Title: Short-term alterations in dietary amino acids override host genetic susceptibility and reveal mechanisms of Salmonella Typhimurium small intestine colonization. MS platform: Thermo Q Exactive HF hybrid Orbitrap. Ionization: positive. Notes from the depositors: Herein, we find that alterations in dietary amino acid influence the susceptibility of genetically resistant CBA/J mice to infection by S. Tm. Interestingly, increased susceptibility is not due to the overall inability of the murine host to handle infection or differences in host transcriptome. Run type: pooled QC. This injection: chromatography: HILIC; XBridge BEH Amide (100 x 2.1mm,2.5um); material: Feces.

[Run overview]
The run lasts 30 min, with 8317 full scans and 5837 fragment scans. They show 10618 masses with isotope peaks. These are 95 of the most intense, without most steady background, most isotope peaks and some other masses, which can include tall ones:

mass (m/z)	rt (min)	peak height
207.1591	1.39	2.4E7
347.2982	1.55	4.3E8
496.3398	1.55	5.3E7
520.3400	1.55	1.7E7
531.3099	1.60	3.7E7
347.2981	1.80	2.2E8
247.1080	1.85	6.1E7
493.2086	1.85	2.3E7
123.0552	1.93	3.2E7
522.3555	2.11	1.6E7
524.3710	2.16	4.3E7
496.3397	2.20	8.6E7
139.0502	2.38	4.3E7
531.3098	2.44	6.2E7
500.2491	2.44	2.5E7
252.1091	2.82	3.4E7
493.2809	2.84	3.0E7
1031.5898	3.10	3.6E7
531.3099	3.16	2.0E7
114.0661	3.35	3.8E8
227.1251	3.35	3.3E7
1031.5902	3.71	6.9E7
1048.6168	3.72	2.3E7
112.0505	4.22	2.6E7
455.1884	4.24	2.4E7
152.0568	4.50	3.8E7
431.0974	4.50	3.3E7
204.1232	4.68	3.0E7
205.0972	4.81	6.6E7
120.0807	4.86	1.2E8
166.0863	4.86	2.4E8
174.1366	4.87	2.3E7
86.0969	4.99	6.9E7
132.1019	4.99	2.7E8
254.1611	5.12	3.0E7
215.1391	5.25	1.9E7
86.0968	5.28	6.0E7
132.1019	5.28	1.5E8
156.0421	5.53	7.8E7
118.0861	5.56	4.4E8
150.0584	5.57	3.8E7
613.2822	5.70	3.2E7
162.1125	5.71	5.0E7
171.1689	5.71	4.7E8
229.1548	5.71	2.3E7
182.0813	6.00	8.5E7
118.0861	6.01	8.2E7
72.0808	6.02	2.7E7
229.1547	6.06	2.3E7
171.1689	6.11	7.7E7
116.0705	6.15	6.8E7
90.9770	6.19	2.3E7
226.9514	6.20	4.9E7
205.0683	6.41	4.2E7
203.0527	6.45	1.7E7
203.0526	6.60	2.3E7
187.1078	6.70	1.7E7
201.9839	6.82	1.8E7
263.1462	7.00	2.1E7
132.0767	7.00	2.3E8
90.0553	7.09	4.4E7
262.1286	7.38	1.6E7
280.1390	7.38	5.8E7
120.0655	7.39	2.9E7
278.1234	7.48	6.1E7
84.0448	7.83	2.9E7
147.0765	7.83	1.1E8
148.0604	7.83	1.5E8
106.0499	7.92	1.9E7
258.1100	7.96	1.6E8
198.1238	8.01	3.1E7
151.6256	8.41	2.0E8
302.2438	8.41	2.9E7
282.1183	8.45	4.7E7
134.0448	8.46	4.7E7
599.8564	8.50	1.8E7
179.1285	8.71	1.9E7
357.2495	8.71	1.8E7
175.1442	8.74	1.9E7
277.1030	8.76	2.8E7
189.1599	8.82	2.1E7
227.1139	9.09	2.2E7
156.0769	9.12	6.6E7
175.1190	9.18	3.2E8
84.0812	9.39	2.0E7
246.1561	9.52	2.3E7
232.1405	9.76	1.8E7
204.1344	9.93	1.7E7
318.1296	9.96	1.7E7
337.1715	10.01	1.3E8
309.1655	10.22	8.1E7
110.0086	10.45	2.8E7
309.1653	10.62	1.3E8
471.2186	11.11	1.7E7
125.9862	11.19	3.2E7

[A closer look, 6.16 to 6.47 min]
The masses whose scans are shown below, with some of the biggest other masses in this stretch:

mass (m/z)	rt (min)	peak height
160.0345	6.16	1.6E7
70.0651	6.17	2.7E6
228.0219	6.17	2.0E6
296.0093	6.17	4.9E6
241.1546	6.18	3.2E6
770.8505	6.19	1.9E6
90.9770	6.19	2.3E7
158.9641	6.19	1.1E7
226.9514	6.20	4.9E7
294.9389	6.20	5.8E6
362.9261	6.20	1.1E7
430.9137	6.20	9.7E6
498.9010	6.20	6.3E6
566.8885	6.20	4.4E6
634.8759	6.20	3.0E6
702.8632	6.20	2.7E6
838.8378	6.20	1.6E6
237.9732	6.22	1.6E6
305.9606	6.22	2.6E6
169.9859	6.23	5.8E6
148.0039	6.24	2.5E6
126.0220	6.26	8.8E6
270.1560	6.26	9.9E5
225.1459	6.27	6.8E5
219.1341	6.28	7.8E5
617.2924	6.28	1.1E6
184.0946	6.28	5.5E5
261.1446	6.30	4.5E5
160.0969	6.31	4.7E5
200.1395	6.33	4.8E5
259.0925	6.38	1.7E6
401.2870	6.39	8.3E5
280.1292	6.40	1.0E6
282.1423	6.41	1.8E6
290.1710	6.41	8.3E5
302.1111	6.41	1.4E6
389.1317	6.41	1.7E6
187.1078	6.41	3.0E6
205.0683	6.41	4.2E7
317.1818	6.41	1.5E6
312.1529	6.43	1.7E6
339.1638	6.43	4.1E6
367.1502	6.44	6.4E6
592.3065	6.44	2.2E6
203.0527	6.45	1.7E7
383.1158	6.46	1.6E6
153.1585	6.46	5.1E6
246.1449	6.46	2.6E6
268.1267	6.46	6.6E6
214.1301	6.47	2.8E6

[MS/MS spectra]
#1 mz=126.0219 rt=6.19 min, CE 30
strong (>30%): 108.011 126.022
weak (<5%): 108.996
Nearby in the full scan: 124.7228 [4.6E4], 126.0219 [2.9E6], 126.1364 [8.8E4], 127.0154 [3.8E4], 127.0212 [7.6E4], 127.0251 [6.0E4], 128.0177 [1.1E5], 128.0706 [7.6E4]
[M+H]+ of C2H7NO3S; probably Taurine, NCCS(=O)(=O)O or a near isomer.
Possible structures for C2H7NO3S [M+H]+ (probability): Taurine, NCCS(=O)(=O)O: 0.47 | other: 0.53
Fragment ions: 108.011 C2H6NO2S+ (loss of H2O) | 108.996 C2H5O3S+ (loss of NH3) | 126.022 C2H8NO3S+ precursor

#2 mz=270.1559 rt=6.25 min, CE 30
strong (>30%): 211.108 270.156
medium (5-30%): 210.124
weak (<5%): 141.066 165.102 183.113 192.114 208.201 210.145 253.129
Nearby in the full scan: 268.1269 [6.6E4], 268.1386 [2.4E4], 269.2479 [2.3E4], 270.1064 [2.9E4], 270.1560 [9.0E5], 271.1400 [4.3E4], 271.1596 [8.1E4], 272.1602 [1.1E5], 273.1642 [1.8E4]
Likely formula C11H19N5O3 ([M+H]+, ion C11H20N5O3+). Class: Carboxylic acids and derivatives.
Fragment ions: 210.124 C10H16N3O2+ (loss of CH4N2O) | 211.108 C10H15N2O3+ (loss of CH5N3) | 270.156 C11H20N5O3+ precursor

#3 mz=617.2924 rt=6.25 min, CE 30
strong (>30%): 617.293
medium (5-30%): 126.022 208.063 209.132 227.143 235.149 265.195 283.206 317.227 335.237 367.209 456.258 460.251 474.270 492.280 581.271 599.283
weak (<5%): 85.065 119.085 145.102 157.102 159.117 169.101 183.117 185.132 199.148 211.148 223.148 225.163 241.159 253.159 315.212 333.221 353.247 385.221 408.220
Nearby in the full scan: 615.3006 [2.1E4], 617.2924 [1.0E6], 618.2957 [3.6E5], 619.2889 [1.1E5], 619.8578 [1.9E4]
Neutral losses: H2O to 599.283, 2 H2O to 581.271. Fragments with one fitting formula: 169.101 C13H13+, 159.117 C12H15+, 157.102 C12H13+, 145.102 C11H13+, 119.085 C9H11+, 85.065 C5H9O+.

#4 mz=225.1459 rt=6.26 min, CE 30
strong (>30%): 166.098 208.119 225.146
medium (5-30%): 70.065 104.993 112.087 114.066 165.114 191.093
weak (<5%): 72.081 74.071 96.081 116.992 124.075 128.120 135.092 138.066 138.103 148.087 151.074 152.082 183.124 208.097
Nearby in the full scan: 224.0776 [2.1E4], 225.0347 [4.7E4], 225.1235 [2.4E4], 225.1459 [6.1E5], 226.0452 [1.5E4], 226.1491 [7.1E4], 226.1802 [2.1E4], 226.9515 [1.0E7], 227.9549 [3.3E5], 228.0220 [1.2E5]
Likely formula C9H16N6O ([M+H]+, ion C9H17N6O+).
Possible structures for C9H16N6O [M+H]+ (probability): 12,12-Dideoxydecarbamoylsaxitoxin, N=C1NC2C(CO)NC(=N)N3CCCC23N1: 0.10 | CC1NC(=N)N2CCC(O)C23NC(=N)NC13: 0.07 | CN1C(=N)NC(=O)C1=CCCCNC(=N)N (in silico): 0.05 | other: 0.78
Fragment ions: 70.065 C4H8N+ (loss of C5H9N5O) | 112.087 C5H10N3+ (loss of C4H7N3O) | 114.066 C4H8N3O+ (loss of C5H9N3) | 138.066 C6H8N3O+ (loss of C3H9N3) | 152.082 C7H10N3O+ (loss of C2H7N3) | 165.114 C8H13N4+ (loss of CH4N2O) | 166.098 C8H12N3O+ (loss of CH5N3) | 183.124 C8H15N4O+ (loss of CH2N2) | 208.119 C9H14N5O+ (loss of NH3) | 225.146 C9H17N6O+ precursor

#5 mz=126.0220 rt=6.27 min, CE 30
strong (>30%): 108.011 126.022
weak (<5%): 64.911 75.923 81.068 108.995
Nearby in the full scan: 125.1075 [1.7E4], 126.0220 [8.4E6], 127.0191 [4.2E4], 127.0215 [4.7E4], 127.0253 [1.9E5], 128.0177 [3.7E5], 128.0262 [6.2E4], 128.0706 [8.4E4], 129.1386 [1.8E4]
Ion formula C2H8NO3S+; adduct and structure open.
Possible structures for C2H7NO3S [M+H]+ (probability): Taurine, NCCS(=O)(=O)O: 0.21 | other: 0.79
Fragment ions: 108.011 C2H6NO2S+ (loss of H2O) | 108.995 C2H5O3S+ (loss of NH3) | 126.022 C2H8NO3S+ precursor

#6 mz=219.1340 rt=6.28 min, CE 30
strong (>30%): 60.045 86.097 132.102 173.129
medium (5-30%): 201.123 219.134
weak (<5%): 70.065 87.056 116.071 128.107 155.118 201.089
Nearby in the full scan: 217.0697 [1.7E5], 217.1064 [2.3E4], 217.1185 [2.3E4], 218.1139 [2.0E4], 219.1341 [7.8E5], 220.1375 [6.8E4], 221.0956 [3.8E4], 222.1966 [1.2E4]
[M+H]+ of Serylleucine (C9H18N2O4); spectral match. CC(C)CC(NC(=O)C(N)CO)C(=O)O Isomers are not excluded.
Fragment ions: 60.045 C2H6NO+ (loss of C7H13NO3) | 70.065 C4H8N+ (loss of C5H11NO4) | 86.097 C5H12N+ (loss of C4H7NO4) | 87.056 C3H7N2O+ (loss of C6H12O3) | 128.107 C7H14NO+ (loss of C2H5NO3) | 132.102 C6H14NO2+ (loss of C3H5NO2) | 155.118 C8H15N2O+ (loss of CH2O2 + H2O) | 173.129 C8H17N2O2+ (loss of CH2O2) | 201.123 C9H17N2O3+ (loss of H2O) | 219.134 C9H19N2O4+ precursor

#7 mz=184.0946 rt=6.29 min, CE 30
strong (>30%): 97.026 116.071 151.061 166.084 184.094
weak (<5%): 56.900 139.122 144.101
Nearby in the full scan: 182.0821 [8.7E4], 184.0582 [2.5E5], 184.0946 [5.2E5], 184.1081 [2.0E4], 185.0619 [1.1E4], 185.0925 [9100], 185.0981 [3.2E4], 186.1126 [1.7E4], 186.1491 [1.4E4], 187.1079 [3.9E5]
Likely formula C7H15NO3 ([M+Na]+, ion C7H15NNaO3+). A better scan would help confirm this.
Fragment ions: 97.026 C3H6NaO2+ (loss of C4H9NO) | 116.071 C5H10NO2+ (loss of C2H5NaO) | 144.101 C7H14NO2+ (loss of HNaO) | 166.084 C7H13NNaO2+ (loss of H2O) | 184.094 C7H15NNaO3+ precursor

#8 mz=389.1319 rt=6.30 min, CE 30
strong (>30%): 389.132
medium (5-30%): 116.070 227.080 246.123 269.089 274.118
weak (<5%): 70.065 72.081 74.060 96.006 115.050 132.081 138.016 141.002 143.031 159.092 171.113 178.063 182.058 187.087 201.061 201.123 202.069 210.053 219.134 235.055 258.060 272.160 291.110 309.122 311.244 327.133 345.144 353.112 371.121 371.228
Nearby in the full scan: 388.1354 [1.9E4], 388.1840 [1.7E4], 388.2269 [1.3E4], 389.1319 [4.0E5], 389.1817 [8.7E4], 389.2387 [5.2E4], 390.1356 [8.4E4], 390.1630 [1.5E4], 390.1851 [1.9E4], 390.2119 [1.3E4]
Likely formula C17H22N2O7 ([M+Na]+, ion C17H22N2NaO7+).
Possible structures for C17H22N2O7 [M+Na]+ (probability): O=CC(NC(Cc1c[nH]c2ccccc12)C(=O)O)C(O)C(O)C(O)CO (in silico): 0.12 | O=C(O)C(CC1=C2C=CC=CC2N=C1)NCC1(O)OCC(O)C(O)C1O: 0.09 | other: 0.79
Fragment ions: 70.065 C4H8N+ | 72.081 C4H10N+ | 74.060 C3H8NO+ | 96.006 C2H3NNaO2+ | 115.050 C4H7N2O2+ | 116.070 C5H10NO2+ | 132.081 C9H10N+ | 138.016 C4H5NNaO3+ | 143.031 C4H8NaO4+ | 159.092 C10H11N2+ | 171.113 C8H15N2O2+ | 178.063 C11H9NNa+ | 182.058 C10H9NNaO+ | 187.087 C11H11N2O+ | 201.123 C9H17N2O3+ (loss of C8H5NaO4) | 202.069 C6H13NNaO5+ (loss of C11H9NO2) | 210.053 C11H9NNaO2+ (loss of C6H13NO5) | 219.134 C9H19N2O4+ (loss of C8H3NaO3) | 227.080 C11H12N2NaO2+ (loss of C6H10O5) | 246.123 C13H19NaO3+• | 269.089 C13H14N2NaO3+ (loss of C4H8O4) | 274.118 C14H19NaO4+• | 309.122 C16H18N2NaO3+ (loss of CH4O4) | 327.133 C16H20N2NaO4+ (loss of CH2O3) | 371.121 C17H20N2NaO6+ (loss of H2O) | 389.132 C17H22N2NaO7+ precursor

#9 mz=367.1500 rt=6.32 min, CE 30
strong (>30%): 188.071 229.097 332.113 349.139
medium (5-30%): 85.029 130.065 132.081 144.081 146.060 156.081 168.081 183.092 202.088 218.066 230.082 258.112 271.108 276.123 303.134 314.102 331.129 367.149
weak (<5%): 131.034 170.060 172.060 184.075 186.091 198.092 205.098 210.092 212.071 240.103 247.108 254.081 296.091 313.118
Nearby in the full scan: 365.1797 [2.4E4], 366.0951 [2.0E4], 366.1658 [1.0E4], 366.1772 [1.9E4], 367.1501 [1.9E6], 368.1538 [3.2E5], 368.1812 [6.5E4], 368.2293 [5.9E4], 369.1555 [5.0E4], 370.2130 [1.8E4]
Comes out with scan 8, and together they fit one molecule, C17H22N2O7, as [M+Na]+ there and [M+H]+ here. [M+H]+ of C17H22N2O7; probably 1-beta-D-Glucopyranosyl-L-tryptophan, NC(Cc1cn(C2OC(CO)C(O)C(O)C2O)c2ccccc12)C(=O)O or a near isomer.
Fragment ions: 85.029 C4H5O2+ | 130.065 C9H8N+ | 132.081 C9H10N+ | 144.081 C10H10N+ | 146.060 C9H8NO+ | 156.081 C11H10N+ | 168.081 C12H10N+ (loss of C5H13NO7) | 170.060 C11H8NO+ (loss of C6H15NO6) | 172.060 C7H10NO4+ (loss of C10H13NO3) | 183.092 C12H11N2+ (loss of C5H12O7) | 188.071 C11H10NO2+ (loss of C6H13NO5) | 218.066 C8H12NO6+ (loss of C9H11NO) | 229.097 C13H13N2O2+ (loss of C4H10O5) | 230.082 C13H12NO3+ (loss of C4H11NO4) | 254.081 C15H12NO3+ | 258.112 C15H16NO3+ (loss of C2H7NO4) | 271.108 C15H15N2O3+ | 276.123 C15H18NO4+ (loss of C2H5NO3) | 303.134 C16H19N2O4+ (loss of CH2O2 + H2O) | 314.102 C17H16NO5+ (loss of 2 H2O + NH3) | 331.129 C17H19N2O5+ (loss of 2 H2O) | 332.113 C17H18NO6+ (loss of H2O + NH3) | 349.139 C17H21N2O6+ (loss of H2O) | 367.149 C17H23N2O7+ precursor

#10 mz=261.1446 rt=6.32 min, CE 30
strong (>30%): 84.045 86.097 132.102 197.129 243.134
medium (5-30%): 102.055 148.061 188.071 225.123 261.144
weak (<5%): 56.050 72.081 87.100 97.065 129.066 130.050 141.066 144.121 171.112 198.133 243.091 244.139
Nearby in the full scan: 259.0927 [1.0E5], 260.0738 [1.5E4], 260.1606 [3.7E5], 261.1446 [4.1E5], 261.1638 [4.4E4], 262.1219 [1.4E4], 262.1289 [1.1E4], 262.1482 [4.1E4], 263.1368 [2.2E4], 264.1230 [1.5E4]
Likely formula C11H20N2O5 ([M+H]+, ion C11H21N2O5+). Class: Carboxylic acids and derivatives.
Possible structures for C11H20N2O5 [M+H]+ (probability): glutamylisoleucine, CCC(C)C(NC(=O)C(N)CCC(=O)O)C(=O)O: 0.25 | Glu-Leu, CC(C)CC(NC(=O)C(N)CCC(=O)O)C(=O)O: 0.03 | gamma-Glu-Ile, CCC(C)C(NC(=O)CCC(N)C(=O)O)C(=O)O: 0.03 | other: 0.69
Fragment ions: 84.045 C4H6NO+ (loss of C7H15NO4) | 86.097 C5H12N+ (loss of C6H9NO5) | 102.055 C4H8NO2+ (loss of C7H13NO3) | 132.102 C6H14NO2+ (loss of C5H7NO3) | 148.061 C5H10NO4+ (loss of C6H11NO) | 197.129 C10H17N2O2+ (loss of CH2O2 + H2O) | 225.123 C11H17N2O3+ (loss of 2 H2O) | 243.134 C11H19N2O4+ (loss of H2O) | 261.144 C11H21N2O5+ precursor

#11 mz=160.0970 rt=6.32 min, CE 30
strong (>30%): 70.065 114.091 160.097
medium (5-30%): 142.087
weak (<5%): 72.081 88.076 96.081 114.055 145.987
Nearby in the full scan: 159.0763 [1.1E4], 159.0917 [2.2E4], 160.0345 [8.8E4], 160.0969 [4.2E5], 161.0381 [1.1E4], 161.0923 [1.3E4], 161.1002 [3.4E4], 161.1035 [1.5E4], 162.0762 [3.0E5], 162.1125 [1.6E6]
Likely formula C7H13NO3 ([M+H]+, ion C7H14NO3+).
Possible structures for C7H13NO3 [M+H]+ (probability): Medicanine, O=C(O)C1CCN1CCCO: 0.49 | 1-(2-hydroxyethyl)pyrrolidine-2-carboxylic acid, O=C(O)C1CCCN1CCO: 0.06 | other: 0.45
Fragment ions: 70.065 C4H8N+ (loss of C3H6O3) | 114.055 C5H8NO2+ (loss of C2H6O) | 114.091 C6H12NO+ (loss of CH2O2) | 142.087 C7H12NO2+ (loss of H2O) | 160.097 C7H14NO3+ precursor

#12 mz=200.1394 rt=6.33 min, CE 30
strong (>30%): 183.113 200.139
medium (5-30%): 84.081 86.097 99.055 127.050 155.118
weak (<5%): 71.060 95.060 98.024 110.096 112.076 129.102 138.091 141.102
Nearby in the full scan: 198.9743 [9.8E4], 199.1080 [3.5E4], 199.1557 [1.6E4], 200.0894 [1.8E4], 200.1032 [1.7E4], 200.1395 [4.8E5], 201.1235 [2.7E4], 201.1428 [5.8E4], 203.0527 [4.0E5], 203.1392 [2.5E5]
Ion formula C9H18N3O2+; adduct and structure open.
Fragment ions: 84.081 C5H10N+ (loss of C4H8N2O2) | 86.097 C5H12N+ (loss of C4H6N2O2) | 99.055 C4H7N2O+ (loss of C5H11NO) | 127.050 C5H7N2O2+ (loss of C4H11N) | 155.118 C8H15N2O+ (loss of CH3NO) | 183.113 C9H15N2O2+ (loss of NH3) | 200.139 C9H18N3O2+ precursor

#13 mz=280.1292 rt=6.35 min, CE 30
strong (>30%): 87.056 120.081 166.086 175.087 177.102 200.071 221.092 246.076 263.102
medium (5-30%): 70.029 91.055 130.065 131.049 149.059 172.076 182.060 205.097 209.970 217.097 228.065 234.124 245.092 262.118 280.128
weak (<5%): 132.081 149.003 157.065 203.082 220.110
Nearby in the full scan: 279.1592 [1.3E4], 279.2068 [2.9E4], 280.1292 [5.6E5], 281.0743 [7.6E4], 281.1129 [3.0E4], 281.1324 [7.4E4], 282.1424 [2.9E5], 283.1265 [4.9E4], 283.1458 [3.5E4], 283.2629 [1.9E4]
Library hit: asparaginyl-phenylalanine; C13H17N3O4; [M+H]+; NC(=O)CC(N)C(=O)NC(Cc1ccccc1)C(=O)O.
Fragment ions: 87.056 C3H7N2O+ (loss of C10H11NO3) | 91.055 C7H7+ benzyl/tropylium | 120.081 C8H10N+ phenylalanine immonium | 130.065 C9H8N+ (loss of C4H10N2O4) | 131.049 C9H7O+ (loss of C4H11N3O3) | 149.059 C9H9O2+ (*C(Cc1ccccc1)C(=O)O) | 166.086 C9H12NO2+ (*NC(Cc1ccccc1)C(=O)O) | 172.076 C11H10NO+ (loss of C2H8N2O3) | 175.087 C10H11N2O+ (loss of C3H7NO3) | 177.102 C10H13N2O+ (loss of C3H5NO3) | 182.060 C12H8NO+ | 200.071 C12H10NO2+ | 203.082 C11H11N2O2+ (loss of C2H7NO2) | 205.097 C11H13N2O2+ (loss of C2H5NO2) | 217.097 C12H13N2O2+ (loss of CH5NO2) | 221.092 C11H13N2O3+ (*C(N)C(=O)NC(Cc1ccccc1)C(=O)O) | 234.124 C12H16N3O2+ (loss of CH2O2) | 245.092 C13H13N2O3+ (loss of H2O + NH3) | 263.102 C13H15N2O4+ (loss of NH3) | 280.128 C13H18N3O4+ precursor

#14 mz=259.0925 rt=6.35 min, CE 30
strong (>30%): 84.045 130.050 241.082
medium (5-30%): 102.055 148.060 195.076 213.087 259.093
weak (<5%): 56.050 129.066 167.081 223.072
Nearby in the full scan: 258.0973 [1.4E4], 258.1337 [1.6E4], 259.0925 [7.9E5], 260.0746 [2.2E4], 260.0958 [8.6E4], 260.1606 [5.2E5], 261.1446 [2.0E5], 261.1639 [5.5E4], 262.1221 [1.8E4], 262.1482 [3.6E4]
Tentatively Glu-glu, NC(CCC(=O)O)C(=O)NC(CCC(=O)O)C(=O)O or a related isomer (C10H16N2O7, [M+H-H2O]+).
Possible structures (probability): Glu-glu, NC(CCC(=O)O)C(=O)NC(CCC(=O)O)C(=O)O as [M+H-H2O]+: 0.33 | PyroGlu-Glu, O=C(O)CCC(NC(=O)C1CCC(=O)N1)C(=O)O as [M+H]+: 0.17 | .gamma.-Glutamyl-L-glutamic Acid, NC(CCC(=O)NC(CCC(=O)O)C(=O)O)C(=O)O as [M+H-H2O]+: 0.08 | other: 0.42
Fragment ions: 84.045 C4H6NO+ (loss of C6H9NO5) | 102.055 C4H8NO2+ (loss of C6H7NO4) | 130.050 C5H8NO3+ (loss of C5H7NO3) | 148.060 C5H10NO4+ (loss of C5H5NO2) | 195.076 C9H11N2O3+ (loss of CH2O2 + H2O) | 213.087 C9H13N2O4+ (loss of CH2O2) | 241.082 C10H13N2O5+ (loss of H2O) | 259.093 C10H15N2O6+ precursor

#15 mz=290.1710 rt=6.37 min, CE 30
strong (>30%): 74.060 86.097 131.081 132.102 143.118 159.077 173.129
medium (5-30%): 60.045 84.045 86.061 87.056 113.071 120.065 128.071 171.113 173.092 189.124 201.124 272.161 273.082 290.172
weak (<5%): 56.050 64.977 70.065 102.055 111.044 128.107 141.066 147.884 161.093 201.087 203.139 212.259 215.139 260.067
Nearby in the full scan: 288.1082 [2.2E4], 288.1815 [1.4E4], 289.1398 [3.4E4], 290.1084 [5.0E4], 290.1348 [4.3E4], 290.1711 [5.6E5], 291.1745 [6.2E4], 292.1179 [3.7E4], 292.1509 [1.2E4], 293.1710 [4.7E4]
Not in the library, but it fragments like Ser-Ile (CCC(C)C(NC(=O)C(N)CO)C(=O)O) offset by +71.0371 = +C3H5NO. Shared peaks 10, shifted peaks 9. That gives C12H23N3O5 ([M+H]+). Treat the relationship as a lead only.
Fragment ions: 56.050 C3H6N+ | 60.045 C2H6NO+ | 70.065 C4H8N+ | 74.060 C3H8NO+ | 84.045 C4H6NO+ | 86.097 C5H12N+ | 87.056 C3H7N2O+ | 102.055 C4H8NO2+ (loss of C8H16N2O3) | 120.065 C4H10NO3+ (loss of C8H14N2O2) | 128.107 C7H14NO+ (loss of C5H10N2O4) | 131.081 C5H11N2O2+ (loss of C7H13NO3) | 132.102 C6H14NO2+ (loss of C6H10N2O3) | 143.118 C7H15N2O+ (loss of C5H9NO4) | 159.077 C6H11N2O3+ (loss of C6H13NO2) | 171.113 C8H15N2O2+ (loss of C4H9NO3) | 173.092 C7H13N2O3+ (loss of C5H11NO2) | 173.129 C8H17N2O2+ (loss of C4H7NO3) | 189.124 C8H17N2O3+ (loss of C4H7NO2) | 201.087 C8H13N2O4+ (loss of C4H11NO) | 201.124 C9H17N2O3+ (loss of C3H7NO2) | 203.139 C9H19N2O3+ (loss of C3H5NO2) | 215.139 C10H19N2O3+ (loss of C2H5NO2) | 272.161 C12H22N3O4+ (loss of H2O) | 290.172 C12H24N3O5+ precursor

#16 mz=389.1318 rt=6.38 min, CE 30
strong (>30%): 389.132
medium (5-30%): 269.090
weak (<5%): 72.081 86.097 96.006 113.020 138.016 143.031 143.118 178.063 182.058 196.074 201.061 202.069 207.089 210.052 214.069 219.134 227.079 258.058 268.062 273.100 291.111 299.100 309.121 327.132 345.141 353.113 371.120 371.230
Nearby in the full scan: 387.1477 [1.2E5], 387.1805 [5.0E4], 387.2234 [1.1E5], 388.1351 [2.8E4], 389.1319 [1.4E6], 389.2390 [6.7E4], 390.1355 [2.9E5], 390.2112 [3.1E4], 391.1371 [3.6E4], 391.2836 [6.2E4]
Elutes with scan 9, and together they fit one molecule, C17H22N2O7, as [M+H]+ there and [M+Na]+ here. That would make the ion C17H22N2NaO7+.
Possible structures for C17H22N2O7 [M+Na]+ (probability): O=CC(NC(Cc1c[nH]c2ccccc12)C(=O)O)C(O)C(O)C(O)CO (in silico): 0.13 | O=C(O)C(CC1=C2C=CC=CC2N=C1)NCC1(O)OCC(O)C(O)C1O: 0.10 | other: 0.77
Fragment ions: 72.081 C4H10N+ | 86.097 C5H12N+ | 96.006 C2H3NNaO2+ | 113.020 C3H6NaO3+ | 138.016 C4H5NNaO3+ | 143.031 C4H8NaO4+ | 143.118 C7H15N2O+ | 178.063 C11H9NNa+ | 182.058 C10H9NNaO+ | 196.074 C11H11NNaO+ (loss of C6H11NO6) | 202.069 C6H13NNaO5+ (loss of C11H9NO2) | 207.089 C12H12N2Na+ (loss of C5H10O7) | 210.052 C11H9NNaO2+ (loss of C6H13NO5) | 214.069 C7H13NNaO5+ (loss of C10H9NO2) | 219.134 C9H19N2O4+ (loss of C8H3NaO3) | 227.079 C11H12N2NaO2+ (loss of C6H10O5) | 258.058 C8H13NNaO7+ (loss of C9H9N) | 269.090 C13H14N2NaO3+ (loss of C4H8O4) | 299.100 C14H16N2NaO4+ (loss of C3H6O3) | 309.121 C16H18N2NaO3+ (loss of CH4O4) | 327.132 C16H20N2NaO4+ (loss of CH2O3) | 345.141 C16H22N2NaO5+ (loss of CO2) | 389.132 C17H22N2NaO7+ precursor

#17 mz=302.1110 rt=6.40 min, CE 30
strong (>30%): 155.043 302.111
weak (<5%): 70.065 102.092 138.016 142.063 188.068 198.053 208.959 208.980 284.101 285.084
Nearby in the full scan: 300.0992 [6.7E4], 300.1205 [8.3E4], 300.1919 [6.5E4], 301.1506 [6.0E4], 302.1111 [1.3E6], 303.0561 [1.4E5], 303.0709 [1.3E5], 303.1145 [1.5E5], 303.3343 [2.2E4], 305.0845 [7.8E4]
Elutes with scan 13, and the two masses fit one molecule, C13H17N3O4, as [M+H]+ there and [M+Na]+ here. From this scan alone: Tentatively Phe-Asn, NC(=O)CC(NC(=O)C(N)Cc1ccccc1)C(=O)O or a related isomer (C13H17N3O4, [M+Na]+).
Possible structures for C13H17N3O4 [M+Na]+ (probability): Phe-Asn, NC(=O)CC(NC(=O)C(N)Cc1ccccc1)C(=O)O: 0.17 | asparaginyl-phenylalanine, NC(=O)CC(N)C(=O)NC(Cc1ccccc1)C(=O)O: 0.07 | other: 0.76
Fragment ions: 138.016 C4H5NNaO3+ (loss of C9H12N2O) | 155.043 C4H8N2NaO3+ (loss of C9H9NO) | 188.068 C9H11NNaO2+ (loss of C4H6N2O2) | 285.084 C13H14N2NaO4+ (loss of NH3) | 302.111 C13H17N3NaO4+ precursor

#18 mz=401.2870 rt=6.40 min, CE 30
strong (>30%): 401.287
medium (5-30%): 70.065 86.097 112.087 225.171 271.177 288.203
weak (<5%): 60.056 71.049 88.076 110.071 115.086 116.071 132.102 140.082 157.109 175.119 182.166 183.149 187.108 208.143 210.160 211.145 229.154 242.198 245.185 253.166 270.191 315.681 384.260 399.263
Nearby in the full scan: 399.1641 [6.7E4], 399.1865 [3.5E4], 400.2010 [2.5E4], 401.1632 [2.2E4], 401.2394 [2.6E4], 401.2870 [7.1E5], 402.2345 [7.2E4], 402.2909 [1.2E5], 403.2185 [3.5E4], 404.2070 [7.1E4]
Tentatively Arg-Ile-Ile, CCC(C)C(NC(=O)C(NC(=O)C(N)CCCN=C(N)N)C(C)CC)C(=O)O or a related isomer (C18H36N6O4, [M+H]+).
Possible structures for C18H36N6O4 [M+H]+ (probability): Arg-Ile-Ile, CCC(C)C(NC(=O)C(NC(=O)C(N)CCCN=C(N)N)C(C)CC)C(=O)O: 0.10 | Arg-Leu-Leu, CC(C)CC(NC(=O)C(CC(C)C)NC(=O)C(N)CCCN=C(N)N)C(=O)O: 0.05 | Arg-Leu-Ile, CCC(C)C(NC(=O)C(CC(C)C)NC(=O)C(N)CCCN=C(N)N)C(=O)O: 0.04 | other: 0.81
Fragment ions: 70.065 C4H8N+ | 71.049 C4H7O+ | 86.097 C5H12N+ | 88.076 C4H10NO+ | 112.087 C5H10N3+ | 115.086 C5H11N2O+ | 116.071 C5H10NO2+ | 140.082 C6H10N3O+ | 157.109 C6H13N4O+ | 175.119 C6H15N4O2+ | 183.149 C10H19N2O+ | 187.108 C8H15N2O3+ | 210.160 C11H20N3O+ (loss of C7H17N3O3) | 225.171 C11H21N4O+ (loss of C7H16N2O3) | 242.198 C11H24N5O+ (loss of C7H13NO3) | 253.166 C12H21N4O2+ (loss of C6H16N2O2) | 271.177 C12H23N4O3+ (loss of C6H14N2O) | 288.203 C12H26N5O3+ (loss of C6H11NO) | 384.260 C18H34N5O4+ (loss of NH3) | 401.287 C18H37N6O4+ precursor

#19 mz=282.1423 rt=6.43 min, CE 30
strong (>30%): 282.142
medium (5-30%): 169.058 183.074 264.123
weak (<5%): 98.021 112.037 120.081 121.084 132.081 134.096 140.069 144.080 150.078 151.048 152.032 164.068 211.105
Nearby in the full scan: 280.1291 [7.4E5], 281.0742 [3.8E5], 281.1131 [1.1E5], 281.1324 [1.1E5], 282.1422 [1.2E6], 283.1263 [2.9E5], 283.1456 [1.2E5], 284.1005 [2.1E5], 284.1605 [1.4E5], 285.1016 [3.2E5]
Likely formula C11H21N3O4 ([M+Na]+, ion C11H21N3NaO4+). This ion alone may not settle the call.
Fragment ions: 120.081 C8H10N+ | 132.081 C9H10N+ | 140.069 C5H11NNaO2+ (loss of C6H10N2O2) | 151.048 C5H8N2NaO2+ (loss of C6H13NO2) | 152.032 C5H7NNaO3+ (loss of C6H14N2O) | 169.058 C5H10N2NaO3+ (loss of C6H11NO) | 183.074 C6H12N2NaO3+ (loss of C5H9NO) | 211.105 C8H16N2NaO3+ (loss of C3H5NO) | 282.142 C11H21N3NaO4+ precursor

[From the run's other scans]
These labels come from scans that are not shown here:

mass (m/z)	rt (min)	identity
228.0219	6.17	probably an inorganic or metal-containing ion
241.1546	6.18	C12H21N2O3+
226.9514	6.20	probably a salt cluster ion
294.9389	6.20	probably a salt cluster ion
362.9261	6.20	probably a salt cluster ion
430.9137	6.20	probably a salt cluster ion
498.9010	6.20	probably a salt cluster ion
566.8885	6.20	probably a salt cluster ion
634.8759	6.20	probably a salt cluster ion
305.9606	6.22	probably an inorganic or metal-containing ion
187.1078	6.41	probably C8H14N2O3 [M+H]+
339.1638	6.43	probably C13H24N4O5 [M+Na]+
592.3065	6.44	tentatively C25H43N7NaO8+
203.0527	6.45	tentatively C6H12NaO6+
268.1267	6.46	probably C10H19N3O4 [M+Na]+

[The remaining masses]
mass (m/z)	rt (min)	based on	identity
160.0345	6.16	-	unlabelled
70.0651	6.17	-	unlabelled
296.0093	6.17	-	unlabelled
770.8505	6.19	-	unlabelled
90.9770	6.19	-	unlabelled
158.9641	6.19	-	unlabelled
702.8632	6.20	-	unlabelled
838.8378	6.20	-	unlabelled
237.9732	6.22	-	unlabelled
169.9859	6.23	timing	probably [M+2Na-H]+ of the molecule that gives 126.0220 (likely Taurine or an isomer)
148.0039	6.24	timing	probably [M+Na]+ of the molecule that gives 126.0220 (likely Taurine or an isomer)
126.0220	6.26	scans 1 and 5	likely Taurine or an isomer, C2H7NO3S [M+H]+
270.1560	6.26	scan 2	probably C11H19N5O3 [M+H]+
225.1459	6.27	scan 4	probably C9H16N6O [M+H]+
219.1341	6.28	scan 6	putatively Serylleucine or an isomer, C9H18N2O4 [M+H]+
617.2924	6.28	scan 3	unlabelled
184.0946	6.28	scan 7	probably C7H15NO3 [M+Na]+
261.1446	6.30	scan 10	probably C11H20N2O5 [M+H]+
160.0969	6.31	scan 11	probably C7H13NO3 [M+H]+
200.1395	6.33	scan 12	C9H18N3O2+
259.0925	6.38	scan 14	tentatively Glu-glu or an isomer, C10H16N2O7 [M+H-H2O]+
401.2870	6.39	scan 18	tentatively Arg-Ile-Ile or an isomer, C18H36N6O4 [M+H]+
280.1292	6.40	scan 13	putatively asparaginyl-phenylalanine, C13H17N3O4 [M+H]+
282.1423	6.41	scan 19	probably C11H21N3O4 [M+Na]+
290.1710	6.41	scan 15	probably C12H23N3O5 [M+H]+
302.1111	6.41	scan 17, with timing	tentatively Phe-Asn or an isomer, C13H17N3O4 [M+Na]+, though it may just be [M+Na]+ of the molecule that gives 280.1292 (putatively asparaginyl-phenylalanine)
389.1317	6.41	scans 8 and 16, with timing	probably [M+Na]+ of the molecule that gives 367.1502 (likely 1-beta-D-Glucopyranosyl-L-tryptophan or an isomer)
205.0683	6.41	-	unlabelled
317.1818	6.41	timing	probably [M+H]+ of the molecule that gives 339.1638 (C13H24N4O5)
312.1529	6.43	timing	probably [M+Na]+ of the molecule that gives 290.1710 (C12H23N3O5)
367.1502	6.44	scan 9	likely 1-beta-D-Glucopyranosyl-L-tryptophan or an isomer, C17H22N2O7 [M+H]+
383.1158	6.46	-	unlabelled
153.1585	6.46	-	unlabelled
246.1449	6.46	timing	probably [M+H]+ of the molecule that gives 268.1267 (C10H19N3O4)
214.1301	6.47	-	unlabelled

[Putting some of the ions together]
- At 6.26 min, 3 masses probably come from one molecule, likely Taurine or an isomer (C2H7NO3S): 126.0220 [M+H]+, 148.0039 [M+Na]+ and 169.9859 [M+2Na-H]+.
- At 6.41 min, 2 masses probably come from one molecule, C12H23N3O5: 290.1710 [M+H]+ and 312.1529 [M+Na]+.
- At 6.43 min, 2 masses probably come from one molecule, C13H24N4O5: 339.1638 [M+Na]+ and 317.1818 [M+H]+.
- At 6.44 min, 2 masses probably come from one molecule, likely 1-beta-D-Glucopyranosyl-L-tryptophan or an isomer (C17H22N2O7): 367.1502 [M+H]+ and 389.1317 [M+Na]+.
- At 6.46 min, 2 masses probably come from one molecule, C10H19N3O4: 268.1267 [M+Na]+ and 246.1449 [M+H]+.